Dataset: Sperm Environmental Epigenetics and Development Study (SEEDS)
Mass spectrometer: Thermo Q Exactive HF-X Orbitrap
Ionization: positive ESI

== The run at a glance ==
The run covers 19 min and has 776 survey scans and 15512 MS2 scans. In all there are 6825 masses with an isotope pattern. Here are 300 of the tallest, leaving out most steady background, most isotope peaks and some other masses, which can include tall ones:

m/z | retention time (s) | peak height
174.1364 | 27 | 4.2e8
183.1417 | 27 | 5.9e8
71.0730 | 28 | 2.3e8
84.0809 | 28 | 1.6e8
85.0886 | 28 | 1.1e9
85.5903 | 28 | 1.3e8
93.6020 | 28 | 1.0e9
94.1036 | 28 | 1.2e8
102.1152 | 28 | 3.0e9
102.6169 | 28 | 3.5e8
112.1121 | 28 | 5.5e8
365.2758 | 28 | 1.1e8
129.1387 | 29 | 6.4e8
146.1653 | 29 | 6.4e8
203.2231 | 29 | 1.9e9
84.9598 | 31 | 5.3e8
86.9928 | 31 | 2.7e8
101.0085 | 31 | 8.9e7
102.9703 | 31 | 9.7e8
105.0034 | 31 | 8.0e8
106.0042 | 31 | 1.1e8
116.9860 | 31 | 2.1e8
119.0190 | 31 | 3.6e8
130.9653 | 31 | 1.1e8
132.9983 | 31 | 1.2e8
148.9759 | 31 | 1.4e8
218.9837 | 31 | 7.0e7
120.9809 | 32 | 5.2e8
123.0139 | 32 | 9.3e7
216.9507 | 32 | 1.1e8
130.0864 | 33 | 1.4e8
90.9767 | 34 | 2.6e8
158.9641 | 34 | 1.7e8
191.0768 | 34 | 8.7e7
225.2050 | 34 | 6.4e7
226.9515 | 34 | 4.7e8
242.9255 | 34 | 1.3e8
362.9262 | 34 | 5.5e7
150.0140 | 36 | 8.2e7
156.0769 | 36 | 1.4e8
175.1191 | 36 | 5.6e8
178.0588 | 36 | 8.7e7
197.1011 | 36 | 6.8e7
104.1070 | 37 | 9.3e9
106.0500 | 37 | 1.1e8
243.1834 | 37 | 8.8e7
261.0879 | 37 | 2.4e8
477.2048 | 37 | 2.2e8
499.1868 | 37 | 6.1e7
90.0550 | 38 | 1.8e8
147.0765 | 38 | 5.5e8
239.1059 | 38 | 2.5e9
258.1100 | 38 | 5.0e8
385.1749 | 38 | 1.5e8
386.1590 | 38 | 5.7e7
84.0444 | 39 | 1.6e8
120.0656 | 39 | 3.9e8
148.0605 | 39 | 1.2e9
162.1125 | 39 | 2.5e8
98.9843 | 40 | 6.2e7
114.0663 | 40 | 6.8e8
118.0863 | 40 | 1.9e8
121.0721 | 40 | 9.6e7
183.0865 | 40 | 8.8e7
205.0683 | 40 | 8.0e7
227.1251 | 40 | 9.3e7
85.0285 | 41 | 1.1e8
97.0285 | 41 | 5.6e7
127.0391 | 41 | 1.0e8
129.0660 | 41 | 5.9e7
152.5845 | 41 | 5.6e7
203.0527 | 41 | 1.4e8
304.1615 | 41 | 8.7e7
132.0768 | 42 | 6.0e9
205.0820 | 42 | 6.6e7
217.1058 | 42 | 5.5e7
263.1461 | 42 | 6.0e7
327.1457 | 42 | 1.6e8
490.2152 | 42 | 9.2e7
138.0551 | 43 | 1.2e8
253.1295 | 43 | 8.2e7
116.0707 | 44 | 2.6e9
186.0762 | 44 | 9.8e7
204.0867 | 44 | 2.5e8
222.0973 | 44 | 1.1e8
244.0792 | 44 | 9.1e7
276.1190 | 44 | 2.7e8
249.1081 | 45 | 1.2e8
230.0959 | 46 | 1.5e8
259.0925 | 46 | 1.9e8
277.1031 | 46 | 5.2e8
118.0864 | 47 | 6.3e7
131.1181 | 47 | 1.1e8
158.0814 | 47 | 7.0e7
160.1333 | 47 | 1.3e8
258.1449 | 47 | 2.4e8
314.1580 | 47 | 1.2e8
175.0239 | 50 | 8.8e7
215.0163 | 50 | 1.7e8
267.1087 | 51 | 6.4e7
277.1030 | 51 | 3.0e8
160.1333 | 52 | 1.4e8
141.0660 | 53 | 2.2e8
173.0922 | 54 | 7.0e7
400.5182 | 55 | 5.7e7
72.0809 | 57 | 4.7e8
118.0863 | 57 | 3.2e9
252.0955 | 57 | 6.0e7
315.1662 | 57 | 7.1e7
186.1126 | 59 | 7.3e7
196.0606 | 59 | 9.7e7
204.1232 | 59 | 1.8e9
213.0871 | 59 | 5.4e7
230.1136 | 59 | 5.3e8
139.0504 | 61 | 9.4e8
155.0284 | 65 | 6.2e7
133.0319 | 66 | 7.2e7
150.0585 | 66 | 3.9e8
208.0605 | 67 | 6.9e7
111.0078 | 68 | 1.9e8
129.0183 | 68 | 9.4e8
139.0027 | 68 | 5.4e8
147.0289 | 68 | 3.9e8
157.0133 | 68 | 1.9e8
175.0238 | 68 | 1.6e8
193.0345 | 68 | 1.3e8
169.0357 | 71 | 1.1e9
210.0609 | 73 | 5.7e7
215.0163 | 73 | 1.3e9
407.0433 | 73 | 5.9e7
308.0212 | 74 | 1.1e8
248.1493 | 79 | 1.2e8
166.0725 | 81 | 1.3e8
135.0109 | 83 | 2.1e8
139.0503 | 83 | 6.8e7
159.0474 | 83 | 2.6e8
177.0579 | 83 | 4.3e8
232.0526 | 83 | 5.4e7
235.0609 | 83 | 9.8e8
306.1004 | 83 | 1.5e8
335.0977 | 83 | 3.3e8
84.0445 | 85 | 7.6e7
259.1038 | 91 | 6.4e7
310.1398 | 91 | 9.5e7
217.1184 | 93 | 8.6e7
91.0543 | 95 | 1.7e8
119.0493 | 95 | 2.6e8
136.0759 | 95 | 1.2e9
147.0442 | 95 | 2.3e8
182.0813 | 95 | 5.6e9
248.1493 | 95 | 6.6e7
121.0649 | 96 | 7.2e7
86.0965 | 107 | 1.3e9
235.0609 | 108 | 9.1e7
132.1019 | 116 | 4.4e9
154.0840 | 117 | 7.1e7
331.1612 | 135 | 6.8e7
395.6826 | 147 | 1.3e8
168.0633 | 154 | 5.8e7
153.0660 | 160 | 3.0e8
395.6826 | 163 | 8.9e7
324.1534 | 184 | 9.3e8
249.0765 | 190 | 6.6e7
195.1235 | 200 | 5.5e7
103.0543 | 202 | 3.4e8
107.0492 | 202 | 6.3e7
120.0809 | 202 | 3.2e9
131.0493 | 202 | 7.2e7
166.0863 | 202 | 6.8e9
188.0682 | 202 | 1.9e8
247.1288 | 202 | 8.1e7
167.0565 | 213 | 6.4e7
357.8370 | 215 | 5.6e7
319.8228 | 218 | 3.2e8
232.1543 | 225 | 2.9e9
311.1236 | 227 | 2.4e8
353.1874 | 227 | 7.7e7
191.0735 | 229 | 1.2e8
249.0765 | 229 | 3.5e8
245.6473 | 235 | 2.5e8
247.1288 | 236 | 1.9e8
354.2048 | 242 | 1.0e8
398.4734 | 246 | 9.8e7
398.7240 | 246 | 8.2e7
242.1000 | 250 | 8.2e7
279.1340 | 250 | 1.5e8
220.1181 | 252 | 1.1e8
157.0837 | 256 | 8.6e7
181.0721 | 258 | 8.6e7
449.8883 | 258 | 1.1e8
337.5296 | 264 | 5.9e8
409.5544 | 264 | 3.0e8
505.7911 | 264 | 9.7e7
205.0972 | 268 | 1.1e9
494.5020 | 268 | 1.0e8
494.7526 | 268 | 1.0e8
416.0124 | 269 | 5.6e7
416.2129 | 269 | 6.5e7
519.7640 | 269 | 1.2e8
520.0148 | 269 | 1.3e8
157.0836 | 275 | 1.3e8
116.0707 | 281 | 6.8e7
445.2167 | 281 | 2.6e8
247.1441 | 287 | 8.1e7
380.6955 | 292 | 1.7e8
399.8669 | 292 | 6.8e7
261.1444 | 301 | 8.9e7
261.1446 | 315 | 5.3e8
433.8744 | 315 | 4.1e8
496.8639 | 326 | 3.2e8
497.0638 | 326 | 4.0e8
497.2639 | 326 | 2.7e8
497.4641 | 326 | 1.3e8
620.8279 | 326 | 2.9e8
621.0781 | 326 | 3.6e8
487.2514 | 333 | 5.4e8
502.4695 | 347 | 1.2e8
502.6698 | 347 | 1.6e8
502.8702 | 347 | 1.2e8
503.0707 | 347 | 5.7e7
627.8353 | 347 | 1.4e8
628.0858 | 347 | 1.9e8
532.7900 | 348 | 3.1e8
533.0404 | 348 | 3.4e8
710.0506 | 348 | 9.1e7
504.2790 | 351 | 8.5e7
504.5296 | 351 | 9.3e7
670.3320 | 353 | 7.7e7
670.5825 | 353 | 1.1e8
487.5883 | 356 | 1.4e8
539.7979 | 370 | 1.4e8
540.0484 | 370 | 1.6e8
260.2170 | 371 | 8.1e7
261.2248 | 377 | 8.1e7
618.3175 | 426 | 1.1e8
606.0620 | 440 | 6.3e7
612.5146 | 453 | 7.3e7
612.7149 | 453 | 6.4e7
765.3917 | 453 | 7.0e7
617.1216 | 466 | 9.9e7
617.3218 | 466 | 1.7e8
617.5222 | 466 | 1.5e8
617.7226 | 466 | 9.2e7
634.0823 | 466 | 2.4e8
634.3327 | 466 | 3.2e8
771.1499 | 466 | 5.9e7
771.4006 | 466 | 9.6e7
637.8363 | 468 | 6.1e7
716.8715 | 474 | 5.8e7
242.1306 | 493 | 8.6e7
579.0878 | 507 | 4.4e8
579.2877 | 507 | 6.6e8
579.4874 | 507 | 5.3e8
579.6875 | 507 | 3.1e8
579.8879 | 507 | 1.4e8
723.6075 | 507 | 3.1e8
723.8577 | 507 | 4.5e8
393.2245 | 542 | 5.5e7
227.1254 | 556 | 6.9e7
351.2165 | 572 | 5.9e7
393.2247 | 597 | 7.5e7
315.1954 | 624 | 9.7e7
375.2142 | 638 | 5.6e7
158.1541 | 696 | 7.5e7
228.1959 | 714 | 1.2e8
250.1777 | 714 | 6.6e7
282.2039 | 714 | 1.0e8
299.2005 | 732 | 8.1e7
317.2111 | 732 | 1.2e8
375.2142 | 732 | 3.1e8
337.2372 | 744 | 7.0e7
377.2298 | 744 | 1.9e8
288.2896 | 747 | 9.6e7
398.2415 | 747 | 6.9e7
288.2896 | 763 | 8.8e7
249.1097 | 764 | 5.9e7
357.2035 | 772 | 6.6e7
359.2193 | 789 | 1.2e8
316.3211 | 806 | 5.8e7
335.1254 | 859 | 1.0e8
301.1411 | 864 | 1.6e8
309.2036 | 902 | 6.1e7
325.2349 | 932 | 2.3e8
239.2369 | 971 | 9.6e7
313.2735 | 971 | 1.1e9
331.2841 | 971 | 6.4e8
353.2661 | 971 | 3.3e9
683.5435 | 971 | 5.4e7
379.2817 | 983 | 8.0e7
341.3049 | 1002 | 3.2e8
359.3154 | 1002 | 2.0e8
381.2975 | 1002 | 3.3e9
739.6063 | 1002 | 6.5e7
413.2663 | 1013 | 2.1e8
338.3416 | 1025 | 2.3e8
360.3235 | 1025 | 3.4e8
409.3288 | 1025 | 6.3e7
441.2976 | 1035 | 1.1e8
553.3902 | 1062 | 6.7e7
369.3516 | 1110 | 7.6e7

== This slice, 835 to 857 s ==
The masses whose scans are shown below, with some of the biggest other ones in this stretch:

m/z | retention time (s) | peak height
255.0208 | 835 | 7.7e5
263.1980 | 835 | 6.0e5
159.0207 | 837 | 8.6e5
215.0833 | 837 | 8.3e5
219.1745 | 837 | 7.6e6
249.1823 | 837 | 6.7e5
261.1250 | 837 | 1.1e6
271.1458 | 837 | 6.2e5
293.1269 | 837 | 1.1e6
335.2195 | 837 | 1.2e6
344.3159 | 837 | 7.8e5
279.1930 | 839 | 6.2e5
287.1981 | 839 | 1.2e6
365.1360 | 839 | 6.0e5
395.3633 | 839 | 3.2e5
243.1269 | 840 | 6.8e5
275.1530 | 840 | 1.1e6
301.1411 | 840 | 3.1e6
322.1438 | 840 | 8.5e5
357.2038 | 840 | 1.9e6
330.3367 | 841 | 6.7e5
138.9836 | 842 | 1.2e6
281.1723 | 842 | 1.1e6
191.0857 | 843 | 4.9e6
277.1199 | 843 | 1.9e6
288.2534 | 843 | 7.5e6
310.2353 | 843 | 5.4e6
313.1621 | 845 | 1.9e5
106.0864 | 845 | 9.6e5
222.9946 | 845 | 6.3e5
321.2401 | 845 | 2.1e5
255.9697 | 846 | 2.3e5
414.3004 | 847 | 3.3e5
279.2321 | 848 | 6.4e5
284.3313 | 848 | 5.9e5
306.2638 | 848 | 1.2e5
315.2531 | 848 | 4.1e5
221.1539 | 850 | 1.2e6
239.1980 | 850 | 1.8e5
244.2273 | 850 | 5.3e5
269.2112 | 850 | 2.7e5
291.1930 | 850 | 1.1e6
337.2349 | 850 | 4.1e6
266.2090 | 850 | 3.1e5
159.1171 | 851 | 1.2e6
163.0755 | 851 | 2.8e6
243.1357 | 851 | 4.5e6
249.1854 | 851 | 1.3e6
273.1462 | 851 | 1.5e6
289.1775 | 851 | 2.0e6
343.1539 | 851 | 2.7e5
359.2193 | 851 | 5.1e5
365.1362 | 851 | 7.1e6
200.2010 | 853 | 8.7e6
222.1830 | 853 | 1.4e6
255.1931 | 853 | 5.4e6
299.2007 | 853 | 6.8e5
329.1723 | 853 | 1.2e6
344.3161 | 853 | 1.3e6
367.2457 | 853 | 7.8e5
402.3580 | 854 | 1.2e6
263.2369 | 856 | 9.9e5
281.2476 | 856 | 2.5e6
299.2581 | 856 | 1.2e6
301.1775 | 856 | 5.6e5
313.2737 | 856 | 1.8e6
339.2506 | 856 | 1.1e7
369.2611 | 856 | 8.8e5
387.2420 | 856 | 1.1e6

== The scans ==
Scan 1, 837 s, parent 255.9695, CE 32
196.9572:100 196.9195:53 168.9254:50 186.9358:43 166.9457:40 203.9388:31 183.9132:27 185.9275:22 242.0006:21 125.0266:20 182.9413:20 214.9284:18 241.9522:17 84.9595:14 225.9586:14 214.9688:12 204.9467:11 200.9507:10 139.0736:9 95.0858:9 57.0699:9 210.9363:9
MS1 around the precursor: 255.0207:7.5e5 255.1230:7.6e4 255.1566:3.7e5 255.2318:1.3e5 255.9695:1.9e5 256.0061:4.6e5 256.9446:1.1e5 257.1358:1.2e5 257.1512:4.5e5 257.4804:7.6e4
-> Likely inorganic or metal-containing ion. The spectrum may be mixed.

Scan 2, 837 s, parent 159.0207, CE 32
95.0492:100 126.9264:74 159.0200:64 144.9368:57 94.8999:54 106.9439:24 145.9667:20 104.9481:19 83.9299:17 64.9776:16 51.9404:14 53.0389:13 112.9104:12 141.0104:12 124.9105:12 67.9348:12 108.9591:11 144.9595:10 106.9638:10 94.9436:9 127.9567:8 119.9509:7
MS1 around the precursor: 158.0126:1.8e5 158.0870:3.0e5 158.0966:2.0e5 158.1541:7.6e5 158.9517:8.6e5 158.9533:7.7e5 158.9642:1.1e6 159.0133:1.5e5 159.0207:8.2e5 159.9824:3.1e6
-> Best ion formula, uncertain: C6H8O3P+. Possibly formed in the source. Some main peaks are unassigned, so the spectrum may be mixed. The spectrum may be mixed.

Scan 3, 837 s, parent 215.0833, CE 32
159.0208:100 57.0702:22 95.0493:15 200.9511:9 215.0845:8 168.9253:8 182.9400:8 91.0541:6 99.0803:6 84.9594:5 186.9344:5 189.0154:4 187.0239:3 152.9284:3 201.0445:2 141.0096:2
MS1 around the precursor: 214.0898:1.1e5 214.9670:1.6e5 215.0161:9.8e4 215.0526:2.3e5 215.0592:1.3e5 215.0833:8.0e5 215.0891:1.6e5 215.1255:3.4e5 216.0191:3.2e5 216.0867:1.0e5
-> C10H16O3P+; most likely C10H15O3P as [M+H]+. No structure assigned. The spectrum may be mixed.
Structure candidates for C10H15O3P [M+H]+, most likely first: tert-butyl(phenoxy)phosphinic acid, CC(C)(C)P(=O)(O)Oc1ccccc1, p=0.16; (2-tert-butylphenyl) dihydrogen phosphite, CC(C)(C)c1ccccc1OP(O)O, p=0.04; something else, p=0.80
Annotated peaks: m/z 215.0845 precursor; m/z 159.0208 C6H8O3P+ (C4H8 lost); m/z 91.0541 C7H7+ (C3H9O3P lost); m/z 57.0702 C4H9+ (C6H7O3P lost)

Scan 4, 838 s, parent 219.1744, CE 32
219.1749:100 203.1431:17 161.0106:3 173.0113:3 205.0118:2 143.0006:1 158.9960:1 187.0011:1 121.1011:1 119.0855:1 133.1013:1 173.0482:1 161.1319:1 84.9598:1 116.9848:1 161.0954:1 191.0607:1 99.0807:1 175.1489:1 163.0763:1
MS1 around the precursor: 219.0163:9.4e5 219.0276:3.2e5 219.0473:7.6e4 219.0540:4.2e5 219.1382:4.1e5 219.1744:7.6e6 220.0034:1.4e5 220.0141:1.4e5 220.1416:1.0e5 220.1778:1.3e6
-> C15H23O+; most likely C15H22O as [M+H]+. No structure assigned.
Annotated peaks: m/z 219.1749 precursor; m/z 203.1431 C14H19O+ (CH4 lost); m/z 161.1319 C12H17+ (C3H6O lost); m/z 161.0954 C11H13O+ (C4H10 lost); m/z 133.1013 C10H13+ (C5H10O lost); m/z 121.1011 C9H13+ (C6H10O lost); m/z 119.0855 C9H11+ (C6H12O lost)

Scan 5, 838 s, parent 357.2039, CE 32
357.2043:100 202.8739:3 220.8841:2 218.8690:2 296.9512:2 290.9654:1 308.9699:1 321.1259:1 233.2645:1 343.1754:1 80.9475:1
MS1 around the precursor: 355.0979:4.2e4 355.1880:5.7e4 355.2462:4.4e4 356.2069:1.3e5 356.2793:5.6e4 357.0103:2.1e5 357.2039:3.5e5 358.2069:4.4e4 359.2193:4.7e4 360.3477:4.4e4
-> Composition C20H30NaO4+; not identified further. This ion alone may not settle the call.

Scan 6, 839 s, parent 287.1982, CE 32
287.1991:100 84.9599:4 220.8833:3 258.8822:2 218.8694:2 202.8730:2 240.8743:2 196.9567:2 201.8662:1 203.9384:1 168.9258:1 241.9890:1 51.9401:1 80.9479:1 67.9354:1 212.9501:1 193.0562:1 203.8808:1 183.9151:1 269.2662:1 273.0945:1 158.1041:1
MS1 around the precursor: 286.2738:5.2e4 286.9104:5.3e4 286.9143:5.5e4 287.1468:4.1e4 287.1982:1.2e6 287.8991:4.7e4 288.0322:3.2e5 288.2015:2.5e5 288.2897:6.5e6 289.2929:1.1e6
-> Likely inorganic or metal-containing ion.

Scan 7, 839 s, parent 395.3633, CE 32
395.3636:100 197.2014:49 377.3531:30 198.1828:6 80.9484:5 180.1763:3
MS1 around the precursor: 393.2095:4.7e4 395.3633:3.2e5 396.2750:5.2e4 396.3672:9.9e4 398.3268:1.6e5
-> Best ion formula, uncertain: C24H47N2O2+.
Annotated peaks: m/z 395.3636 precursor; m/z 377.3531 C24H45N2O+ (H2O lost); m/z 197.2014 C12H25N2+ (C12H22O2 lost)

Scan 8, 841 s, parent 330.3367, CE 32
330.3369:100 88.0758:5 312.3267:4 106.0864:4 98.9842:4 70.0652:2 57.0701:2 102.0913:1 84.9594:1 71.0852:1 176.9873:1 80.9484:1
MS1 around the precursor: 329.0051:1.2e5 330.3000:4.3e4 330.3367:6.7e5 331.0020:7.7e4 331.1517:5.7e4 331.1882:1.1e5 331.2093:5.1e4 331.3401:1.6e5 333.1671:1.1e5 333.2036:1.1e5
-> Composition C20H44NO2+; not identified further. Likely class: Fatty Acyls.
Annotated peaks: m/z 330.3369 precursor; m/z 312.3267 C20H42NO+ (H2O lost); m/z 71.0852 C5H11+; m/z 57.0701 C4H9+

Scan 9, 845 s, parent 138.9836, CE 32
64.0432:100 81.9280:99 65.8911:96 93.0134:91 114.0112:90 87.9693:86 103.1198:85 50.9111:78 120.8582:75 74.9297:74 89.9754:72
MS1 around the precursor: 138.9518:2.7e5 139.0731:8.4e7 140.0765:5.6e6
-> Likely inorganic or metal-containing ion. The spectrum may be mixed.

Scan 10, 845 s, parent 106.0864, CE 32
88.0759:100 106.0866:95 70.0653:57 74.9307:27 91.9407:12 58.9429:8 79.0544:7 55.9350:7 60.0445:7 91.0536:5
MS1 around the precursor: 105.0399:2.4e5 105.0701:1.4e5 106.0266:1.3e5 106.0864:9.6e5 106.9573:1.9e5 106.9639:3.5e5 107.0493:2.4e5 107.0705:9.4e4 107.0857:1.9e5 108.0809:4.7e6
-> Composition C4H12NO2+; not identified further. Likely class: Organonitrogen compounds. Possibly formed in the source.
Annotated peaks: m/z 106.0866 precursor; m/z 88.0759 C4H10NO+ (H2O lost); m/z 70.0653 C4H8N+ (2 H2O lost); m/z 60.0445 C2H6NO+ (C2H6O lost)

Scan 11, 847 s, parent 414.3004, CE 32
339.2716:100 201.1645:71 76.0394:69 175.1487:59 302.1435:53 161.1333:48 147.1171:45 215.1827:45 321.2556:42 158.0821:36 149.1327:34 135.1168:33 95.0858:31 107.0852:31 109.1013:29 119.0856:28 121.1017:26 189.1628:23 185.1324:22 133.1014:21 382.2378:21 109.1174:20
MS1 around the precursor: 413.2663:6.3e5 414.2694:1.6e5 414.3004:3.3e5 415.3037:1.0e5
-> Composition C26H40NO3+; not identified further. Likely class: Steroids and steroid derivatives.
Annotated peaks: m/z 201.1645 C15H21+; m/z 185.1324 C14H17+; m/z 175.1487 C13H19+; m/z 161.1333 C12H17+; m/z 158.0821 C7H12NO3+; m/z 149.1327 C11H17+; m/z 147.1171 C11H15+; m/z 135.1168 C10H15+; m/z 133.1014 C10H13+; m/z 121.1017 C9H13+; m/z 119.0856 C9H11+; m/z 109.1013 C8H13+; m/z 107.0852 C8H11+; m/z 95.0858 C7H11+; m/z 76.0394 C2H6NO2+

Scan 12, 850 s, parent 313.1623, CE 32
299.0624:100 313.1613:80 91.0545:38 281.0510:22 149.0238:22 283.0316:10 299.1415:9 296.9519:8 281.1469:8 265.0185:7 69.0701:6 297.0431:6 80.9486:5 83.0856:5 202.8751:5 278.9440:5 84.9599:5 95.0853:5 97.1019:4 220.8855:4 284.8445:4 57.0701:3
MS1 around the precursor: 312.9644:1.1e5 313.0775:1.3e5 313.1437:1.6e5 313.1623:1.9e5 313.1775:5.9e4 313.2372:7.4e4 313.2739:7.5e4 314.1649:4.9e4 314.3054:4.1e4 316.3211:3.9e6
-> By mass alone: 91.0545 C7H7+, 83.0856 C6H11+, 69.0701 C5H9+. Commonly read as 91.0545 (benzyl or tropylium), though other structures fit. No confident formula. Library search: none. The spectrum may be mixed.

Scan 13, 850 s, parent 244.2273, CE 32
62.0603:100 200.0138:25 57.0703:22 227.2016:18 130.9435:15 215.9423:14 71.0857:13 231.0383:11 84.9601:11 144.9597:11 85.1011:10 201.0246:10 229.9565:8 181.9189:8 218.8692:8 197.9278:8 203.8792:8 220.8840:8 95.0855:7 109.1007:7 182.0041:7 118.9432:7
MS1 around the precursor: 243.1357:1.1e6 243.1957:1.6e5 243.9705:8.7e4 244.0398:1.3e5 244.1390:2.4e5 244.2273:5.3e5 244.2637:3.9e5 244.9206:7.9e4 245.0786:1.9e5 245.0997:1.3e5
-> C14H30NO2+; most likely C14H29NO2 as [M+H]+. No structure assigned. Likely class: Organonitrogen compounds. The spectrum may be mixed.
Annotated peaks: m/z 227.2016 C14H27O2+ (NH3 lost); m/z 109.1007 C8H13+; m/z 95.0855 C7H11+; m/z 85.1011 C6H13+ (C8H17NO2 lost); m/z 71.0857 C5H11+ (C9H19NO2 lost); m/z 62.0603 C2H8NO+ (C12H22O lost); m/z 57.0703 C4H9+ (C10H21NO2 lost)

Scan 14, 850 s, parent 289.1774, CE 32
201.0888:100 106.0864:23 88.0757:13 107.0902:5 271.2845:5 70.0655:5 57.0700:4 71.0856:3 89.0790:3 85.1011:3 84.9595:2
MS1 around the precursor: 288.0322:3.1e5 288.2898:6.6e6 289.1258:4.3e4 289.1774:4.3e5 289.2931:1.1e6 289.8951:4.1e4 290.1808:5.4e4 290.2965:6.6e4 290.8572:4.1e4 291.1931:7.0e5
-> By mass alone: 106.0864 C4H12NO2+, 88.0757 C4H10NO+. No confident formula. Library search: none. The spectrum may be mixed.

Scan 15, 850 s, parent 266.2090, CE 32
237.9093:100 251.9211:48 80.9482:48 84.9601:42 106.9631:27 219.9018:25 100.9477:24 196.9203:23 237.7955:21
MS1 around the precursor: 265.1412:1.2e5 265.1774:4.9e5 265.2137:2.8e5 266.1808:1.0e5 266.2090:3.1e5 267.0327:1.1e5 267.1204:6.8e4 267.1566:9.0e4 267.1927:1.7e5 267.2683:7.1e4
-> Composition C14H29NNaO2+; not identified further. This ion alone may not settle the call. Some main peaks are unassigned, so the spectrum may be mixed.

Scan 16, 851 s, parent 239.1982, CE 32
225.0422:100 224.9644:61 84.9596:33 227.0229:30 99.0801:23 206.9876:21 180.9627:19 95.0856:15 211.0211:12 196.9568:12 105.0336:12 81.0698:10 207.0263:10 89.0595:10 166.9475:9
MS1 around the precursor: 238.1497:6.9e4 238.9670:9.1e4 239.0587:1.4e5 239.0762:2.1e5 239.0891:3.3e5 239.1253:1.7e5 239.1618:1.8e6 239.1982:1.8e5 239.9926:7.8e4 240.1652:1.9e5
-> By mass alone: 89.0595 C4H9O2+. No confident formula. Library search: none. The spectrum may be mixed.

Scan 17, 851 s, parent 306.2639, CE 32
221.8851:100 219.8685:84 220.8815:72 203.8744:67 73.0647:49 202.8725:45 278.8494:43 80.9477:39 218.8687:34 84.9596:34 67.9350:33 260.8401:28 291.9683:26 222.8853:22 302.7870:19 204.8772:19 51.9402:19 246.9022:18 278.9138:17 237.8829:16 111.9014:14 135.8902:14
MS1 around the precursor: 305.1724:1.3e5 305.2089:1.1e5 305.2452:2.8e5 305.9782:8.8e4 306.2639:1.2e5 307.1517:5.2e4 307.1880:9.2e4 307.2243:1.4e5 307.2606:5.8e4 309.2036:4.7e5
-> Composition C16H36NO4+; not identified further. This ion alone may not settle the call. Some main peaks are unassigned, so the spectrum may be mixed.

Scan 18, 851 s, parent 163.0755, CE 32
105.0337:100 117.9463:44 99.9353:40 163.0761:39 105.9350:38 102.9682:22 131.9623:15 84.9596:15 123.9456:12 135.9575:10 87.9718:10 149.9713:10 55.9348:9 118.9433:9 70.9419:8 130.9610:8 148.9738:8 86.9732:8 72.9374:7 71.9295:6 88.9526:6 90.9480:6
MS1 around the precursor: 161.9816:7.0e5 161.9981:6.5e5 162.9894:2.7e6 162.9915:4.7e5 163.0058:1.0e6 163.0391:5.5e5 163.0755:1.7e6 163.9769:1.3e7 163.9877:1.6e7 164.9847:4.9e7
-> Composition C10H11O2+; not identified further. Possibly formed in the source. Some main peaks are unassigned, so the spectrum may be mixed. The spectrum may be mixed.

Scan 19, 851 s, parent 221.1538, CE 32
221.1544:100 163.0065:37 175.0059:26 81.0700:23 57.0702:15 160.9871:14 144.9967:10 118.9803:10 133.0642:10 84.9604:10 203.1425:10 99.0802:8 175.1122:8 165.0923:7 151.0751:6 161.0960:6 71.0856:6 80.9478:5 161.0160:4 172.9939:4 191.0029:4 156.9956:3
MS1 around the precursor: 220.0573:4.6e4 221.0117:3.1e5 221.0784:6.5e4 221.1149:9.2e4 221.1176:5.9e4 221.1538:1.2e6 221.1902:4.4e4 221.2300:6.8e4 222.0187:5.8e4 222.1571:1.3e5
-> C14H21O2+; most likely C14H20O2 as [M+H]+. No structure assigned.

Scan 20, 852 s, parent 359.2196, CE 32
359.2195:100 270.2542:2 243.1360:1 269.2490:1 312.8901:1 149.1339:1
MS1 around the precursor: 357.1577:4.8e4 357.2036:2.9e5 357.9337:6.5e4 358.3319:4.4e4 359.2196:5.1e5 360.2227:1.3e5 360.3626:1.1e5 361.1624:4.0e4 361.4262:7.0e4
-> Best ion formula, uncertain: C20H32NaO4+.

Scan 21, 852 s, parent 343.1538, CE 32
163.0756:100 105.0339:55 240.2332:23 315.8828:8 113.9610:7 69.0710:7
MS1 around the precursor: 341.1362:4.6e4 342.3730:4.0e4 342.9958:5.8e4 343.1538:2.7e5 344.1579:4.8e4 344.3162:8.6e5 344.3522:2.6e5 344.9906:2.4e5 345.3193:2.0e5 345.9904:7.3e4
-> [M+H]+ of C20H22O5; best candidate, uncertain: Di(propylene glycol) dibenzoate, CC(COCC(C)OC(=O)c1ccccc1)OC(=O)c1ccccc1. Likely class: Benzene and substituted derivatives.
Structure candidates for C20H22O5 [M+H]+, most likely first: Di(propylene glycol) dibenzoate, CC(COCC(C)OC(=O)c1ccccc1)OC(=O)c1ccccc1, p=0.59; 2-(2-benzoyloxypropoxy)propyl benzoate, CC(COC(=O)c1ccccc1)OCC(C)OC(=O)c1ccccc1, p=0.11; 3-(3-benzoyloxypropoxy)propyl benzoate, O=C(OCCCOCCCOC(=O)c1ccccc1)c1ccccc1, p=0.10; 2-(1-benzoyloxypropan-2-yloxy)propyl benzoate, CC(COC(=O)c1ccccc1)OC(C)COC(=O)c1ccccc1, p=0.09; something else, p=0.11
Annotated peaks: m/z 163.0756 C10H11O2+ (C10H12O3 lost); m/z 105.0339 C7H5O+

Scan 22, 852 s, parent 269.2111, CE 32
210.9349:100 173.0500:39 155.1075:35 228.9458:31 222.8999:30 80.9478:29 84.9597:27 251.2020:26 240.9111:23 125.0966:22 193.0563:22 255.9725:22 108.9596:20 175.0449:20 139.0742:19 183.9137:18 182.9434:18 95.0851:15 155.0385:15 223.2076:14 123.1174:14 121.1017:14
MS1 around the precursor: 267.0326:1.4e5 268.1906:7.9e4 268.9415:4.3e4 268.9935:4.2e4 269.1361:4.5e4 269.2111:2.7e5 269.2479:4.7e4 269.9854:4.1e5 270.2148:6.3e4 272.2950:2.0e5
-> Composition C16H29O3+; not identified further. This scan alone may not settle the call. Some main peaks are unassigned, so the spectrum may be mixed.

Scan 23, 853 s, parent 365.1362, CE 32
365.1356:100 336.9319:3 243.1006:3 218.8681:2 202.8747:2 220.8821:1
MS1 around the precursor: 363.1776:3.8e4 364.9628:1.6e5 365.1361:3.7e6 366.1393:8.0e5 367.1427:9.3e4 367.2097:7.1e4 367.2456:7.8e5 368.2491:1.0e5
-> Appears at about the same time as scan 21, and together they fit one molecule, C20H22O5, as [M+H]+ there and [M+Na]+ here. That would make the ion C20H22NaO5+.

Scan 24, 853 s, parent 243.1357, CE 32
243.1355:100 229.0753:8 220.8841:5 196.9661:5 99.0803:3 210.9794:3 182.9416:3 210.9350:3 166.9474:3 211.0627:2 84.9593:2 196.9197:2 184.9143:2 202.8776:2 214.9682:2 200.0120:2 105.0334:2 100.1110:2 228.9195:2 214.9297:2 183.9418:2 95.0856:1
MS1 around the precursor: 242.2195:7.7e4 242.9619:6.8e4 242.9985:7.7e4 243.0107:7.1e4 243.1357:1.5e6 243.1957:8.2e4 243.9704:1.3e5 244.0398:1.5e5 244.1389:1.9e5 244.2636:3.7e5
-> Elutes with scan 19, and together they fit one molecule, C14H20O2, as [M+H]+ there and [M+Na]+ here. The ion is then C14H20NaO2+.

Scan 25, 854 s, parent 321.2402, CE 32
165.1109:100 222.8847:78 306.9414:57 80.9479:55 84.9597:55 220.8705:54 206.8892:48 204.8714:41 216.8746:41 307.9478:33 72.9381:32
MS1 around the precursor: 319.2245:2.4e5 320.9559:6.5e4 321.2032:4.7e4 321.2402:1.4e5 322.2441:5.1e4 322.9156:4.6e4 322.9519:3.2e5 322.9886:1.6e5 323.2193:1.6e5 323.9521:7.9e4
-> Composition C18H34NaO3+; not identified further. This ion alone may not settle the call.

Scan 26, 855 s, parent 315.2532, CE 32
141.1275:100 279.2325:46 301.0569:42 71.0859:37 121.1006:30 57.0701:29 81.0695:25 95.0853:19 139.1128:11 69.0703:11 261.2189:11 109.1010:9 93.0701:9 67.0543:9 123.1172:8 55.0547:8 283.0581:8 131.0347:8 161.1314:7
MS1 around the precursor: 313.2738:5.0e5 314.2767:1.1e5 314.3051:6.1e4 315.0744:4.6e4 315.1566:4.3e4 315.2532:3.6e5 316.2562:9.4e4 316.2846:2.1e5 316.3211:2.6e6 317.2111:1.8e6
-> C18H35O4+; most likely C18H34O4 as [M+H]+. No structure assigned.
Structure candidates for C18H34O4 [M+H]+, most likely first: 8-hydroxy-8-(3-octyloxiran-2-yl)octanoic acid, CCCCCCCCC1OC1C(O)CCCCCCC(=O)O, p=0.24; something else, p=0.76
Annotated peaks: m/z 279.2325 C18H31O2+ (2 H2O lost); m/z 141.1275 C9H17O+ (C9H18O3 lost); m/z 139.1128 C9H15O+ (C9H20O3 lost); m/z 131.0347 C5H7O4+ (C13H28 lost); m/z 123.1172 C9H15+ (C9H20O4 lost); m/z 121.1006 C9H13+; m/z 109.1010 C8H13+; m/z 95.0853 C7H11+; m/z 93.0701 C7H9+; m/z 81.0695 C6H9+; m/z 71.0859 C5H11+; m/z 69.0703 C5H9+; m/z 67.0543 C5H7+; m/z 57.0701 C4H9+; m/z 55.0547 C4H7+

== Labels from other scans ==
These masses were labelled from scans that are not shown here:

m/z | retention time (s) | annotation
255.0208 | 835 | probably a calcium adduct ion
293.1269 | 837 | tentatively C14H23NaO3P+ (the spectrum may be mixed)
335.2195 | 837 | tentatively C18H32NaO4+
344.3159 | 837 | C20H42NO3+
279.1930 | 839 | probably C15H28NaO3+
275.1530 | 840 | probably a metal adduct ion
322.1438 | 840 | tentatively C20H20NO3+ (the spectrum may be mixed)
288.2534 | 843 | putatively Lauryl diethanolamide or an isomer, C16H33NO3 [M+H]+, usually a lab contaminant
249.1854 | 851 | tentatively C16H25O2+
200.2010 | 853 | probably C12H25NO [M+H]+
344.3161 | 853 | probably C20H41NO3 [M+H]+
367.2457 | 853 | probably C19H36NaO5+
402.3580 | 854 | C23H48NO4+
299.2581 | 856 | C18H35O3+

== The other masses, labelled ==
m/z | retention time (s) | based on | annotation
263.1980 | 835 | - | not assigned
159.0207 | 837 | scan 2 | tentatively C6H8O3P+ (the spectrum may be mixed)
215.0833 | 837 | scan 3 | probably C10H15O3P [M+H]+ (the spectrum may be mixed)
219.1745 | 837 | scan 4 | probably C15H22O [M+H]+
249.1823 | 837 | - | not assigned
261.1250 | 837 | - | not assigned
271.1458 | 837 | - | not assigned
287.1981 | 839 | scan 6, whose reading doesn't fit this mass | not assigned
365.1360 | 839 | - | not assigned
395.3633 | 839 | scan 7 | tentatively C24H47N2O2+
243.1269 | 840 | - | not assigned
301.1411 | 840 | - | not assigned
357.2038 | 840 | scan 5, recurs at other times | probably C20H30NaO4+ (perhaps background, or a peak's tail)
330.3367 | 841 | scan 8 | C20H44NO2+
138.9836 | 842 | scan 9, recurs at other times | probably an inorganic or metal-containing ion (perhaps background, or a peak's tail)
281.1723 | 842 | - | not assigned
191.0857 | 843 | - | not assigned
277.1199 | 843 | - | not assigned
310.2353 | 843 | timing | probably [M+Na]+ of the molecule that gives 288.2534 (putatively Lauryl diethanolamide or an isomer), usually a lab contaminant
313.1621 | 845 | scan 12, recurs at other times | not assigned (perhaps background, or a peak's tail)
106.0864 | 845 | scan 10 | C4H12NO2+
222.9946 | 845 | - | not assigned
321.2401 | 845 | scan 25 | probably C18H34NaO3+
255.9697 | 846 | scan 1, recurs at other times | probably an inorganic or metal-containing ion (perhaps background, or a peak's tail)
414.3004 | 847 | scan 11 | C26H40NO3+
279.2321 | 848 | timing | probably [M+H-2H2O]+ of the molecule that gives 315.2531 (C18H34O4)
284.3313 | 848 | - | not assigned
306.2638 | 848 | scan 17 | probably C16H36NO4+ (the spectrum may be mixed)
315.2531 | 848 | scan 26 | probably C18H34O4 [M+H]+
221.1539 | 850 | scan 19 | probably C14H20O2 [M+H]+
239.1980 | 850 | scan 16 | not assigned
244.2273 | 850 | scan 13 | probably C14H29NO2 [M+H]+ (the spectrum may be mixed)
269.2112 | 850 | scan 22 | probably C16H29O3+ (the spectrum may be mixed)
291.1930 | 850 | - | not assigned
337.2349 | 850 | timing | probably [M+Na]+ of the molecule that gives 315.2531 (C18H34O4)
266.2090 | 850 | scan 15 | probably C14H29NNaO2+ (the spectrum may be mixed)
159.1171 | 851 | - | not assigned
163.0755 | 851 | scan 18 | probably C10H11O2+ (the spectrum may be mixed)
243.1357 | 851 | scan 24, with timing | probably [M+Na]+ of the molecule that gives 221.1539 (C14H20O2)
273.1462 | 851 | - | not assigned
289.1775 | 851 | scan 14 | not assigned
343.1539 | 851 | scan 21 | tentatively Di(propylene glycol) dibenzoate, C20H22O5 [M+H]+, usually a lab contaminant
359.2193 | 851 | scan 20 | tentatively C20H32NaO4+
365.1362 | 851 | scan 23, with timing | probably [M+Na]+ of the molecule that gives 343.1539 (tentatively Di(propylene glycol) dibenzoate), usually a lab contaminant
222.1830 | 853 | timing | probably [M+Na]+ of the molecule that gives 200.2010 (C12H25NO)
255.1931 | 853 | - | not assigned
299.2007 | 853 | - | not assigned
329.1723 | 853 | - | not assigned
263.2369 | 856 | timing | probably [M+H-2H2O]+ of the molecule that gives 299.2581 (C18H34O3)
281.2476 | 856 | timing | probably [M+H-H2O]+ of the molecule that gives 299.2581 (C18H34O3)
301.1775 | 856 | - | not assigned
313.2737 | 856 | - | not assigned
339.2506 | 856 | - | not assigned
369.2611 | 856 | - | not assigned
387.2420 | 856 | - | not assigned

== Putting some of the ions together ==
- At 843 s, 2 masses probably come from one molecule, putatively Lauryl diethanolamide or an isomer (C16H33NO3), usually a lab contaminant: 288.2534 [M+H]+ and 310.2353 [M+Na]+.
- At 848 s, 3 masses probably come from one molecule, C18H34O4: 315.2531 [M+H]+, 337.2349 [M+Na]+ and 279.2321 [M+H-2H2O]+.
- At 850 s, 2 masses probably come from one molecule, C14H20O2: 221.1539 [M+H]+ and 243.1357 [M+Na]+.
- At 851 s, 2 masses probably come from one molecule, tentatively Di(propylene glycol) dibenzoate (C20H22O5), usually a lab contaminant: 343.1539 [M+H]+ and 365.1362 [M+Na]+.
- At 853 s, 2 masses probably come from one molecule, C12H25NO: 200.2010 [M+H]+ and 222.1830 [M+Na]+.
- At 856 s, 3 masses probably come from one molecule, C18H34O3: 299.2581 [M+H]+, 281.2476 [M+H-H2O]+ and 263.2369 [M+H-2H2O]+.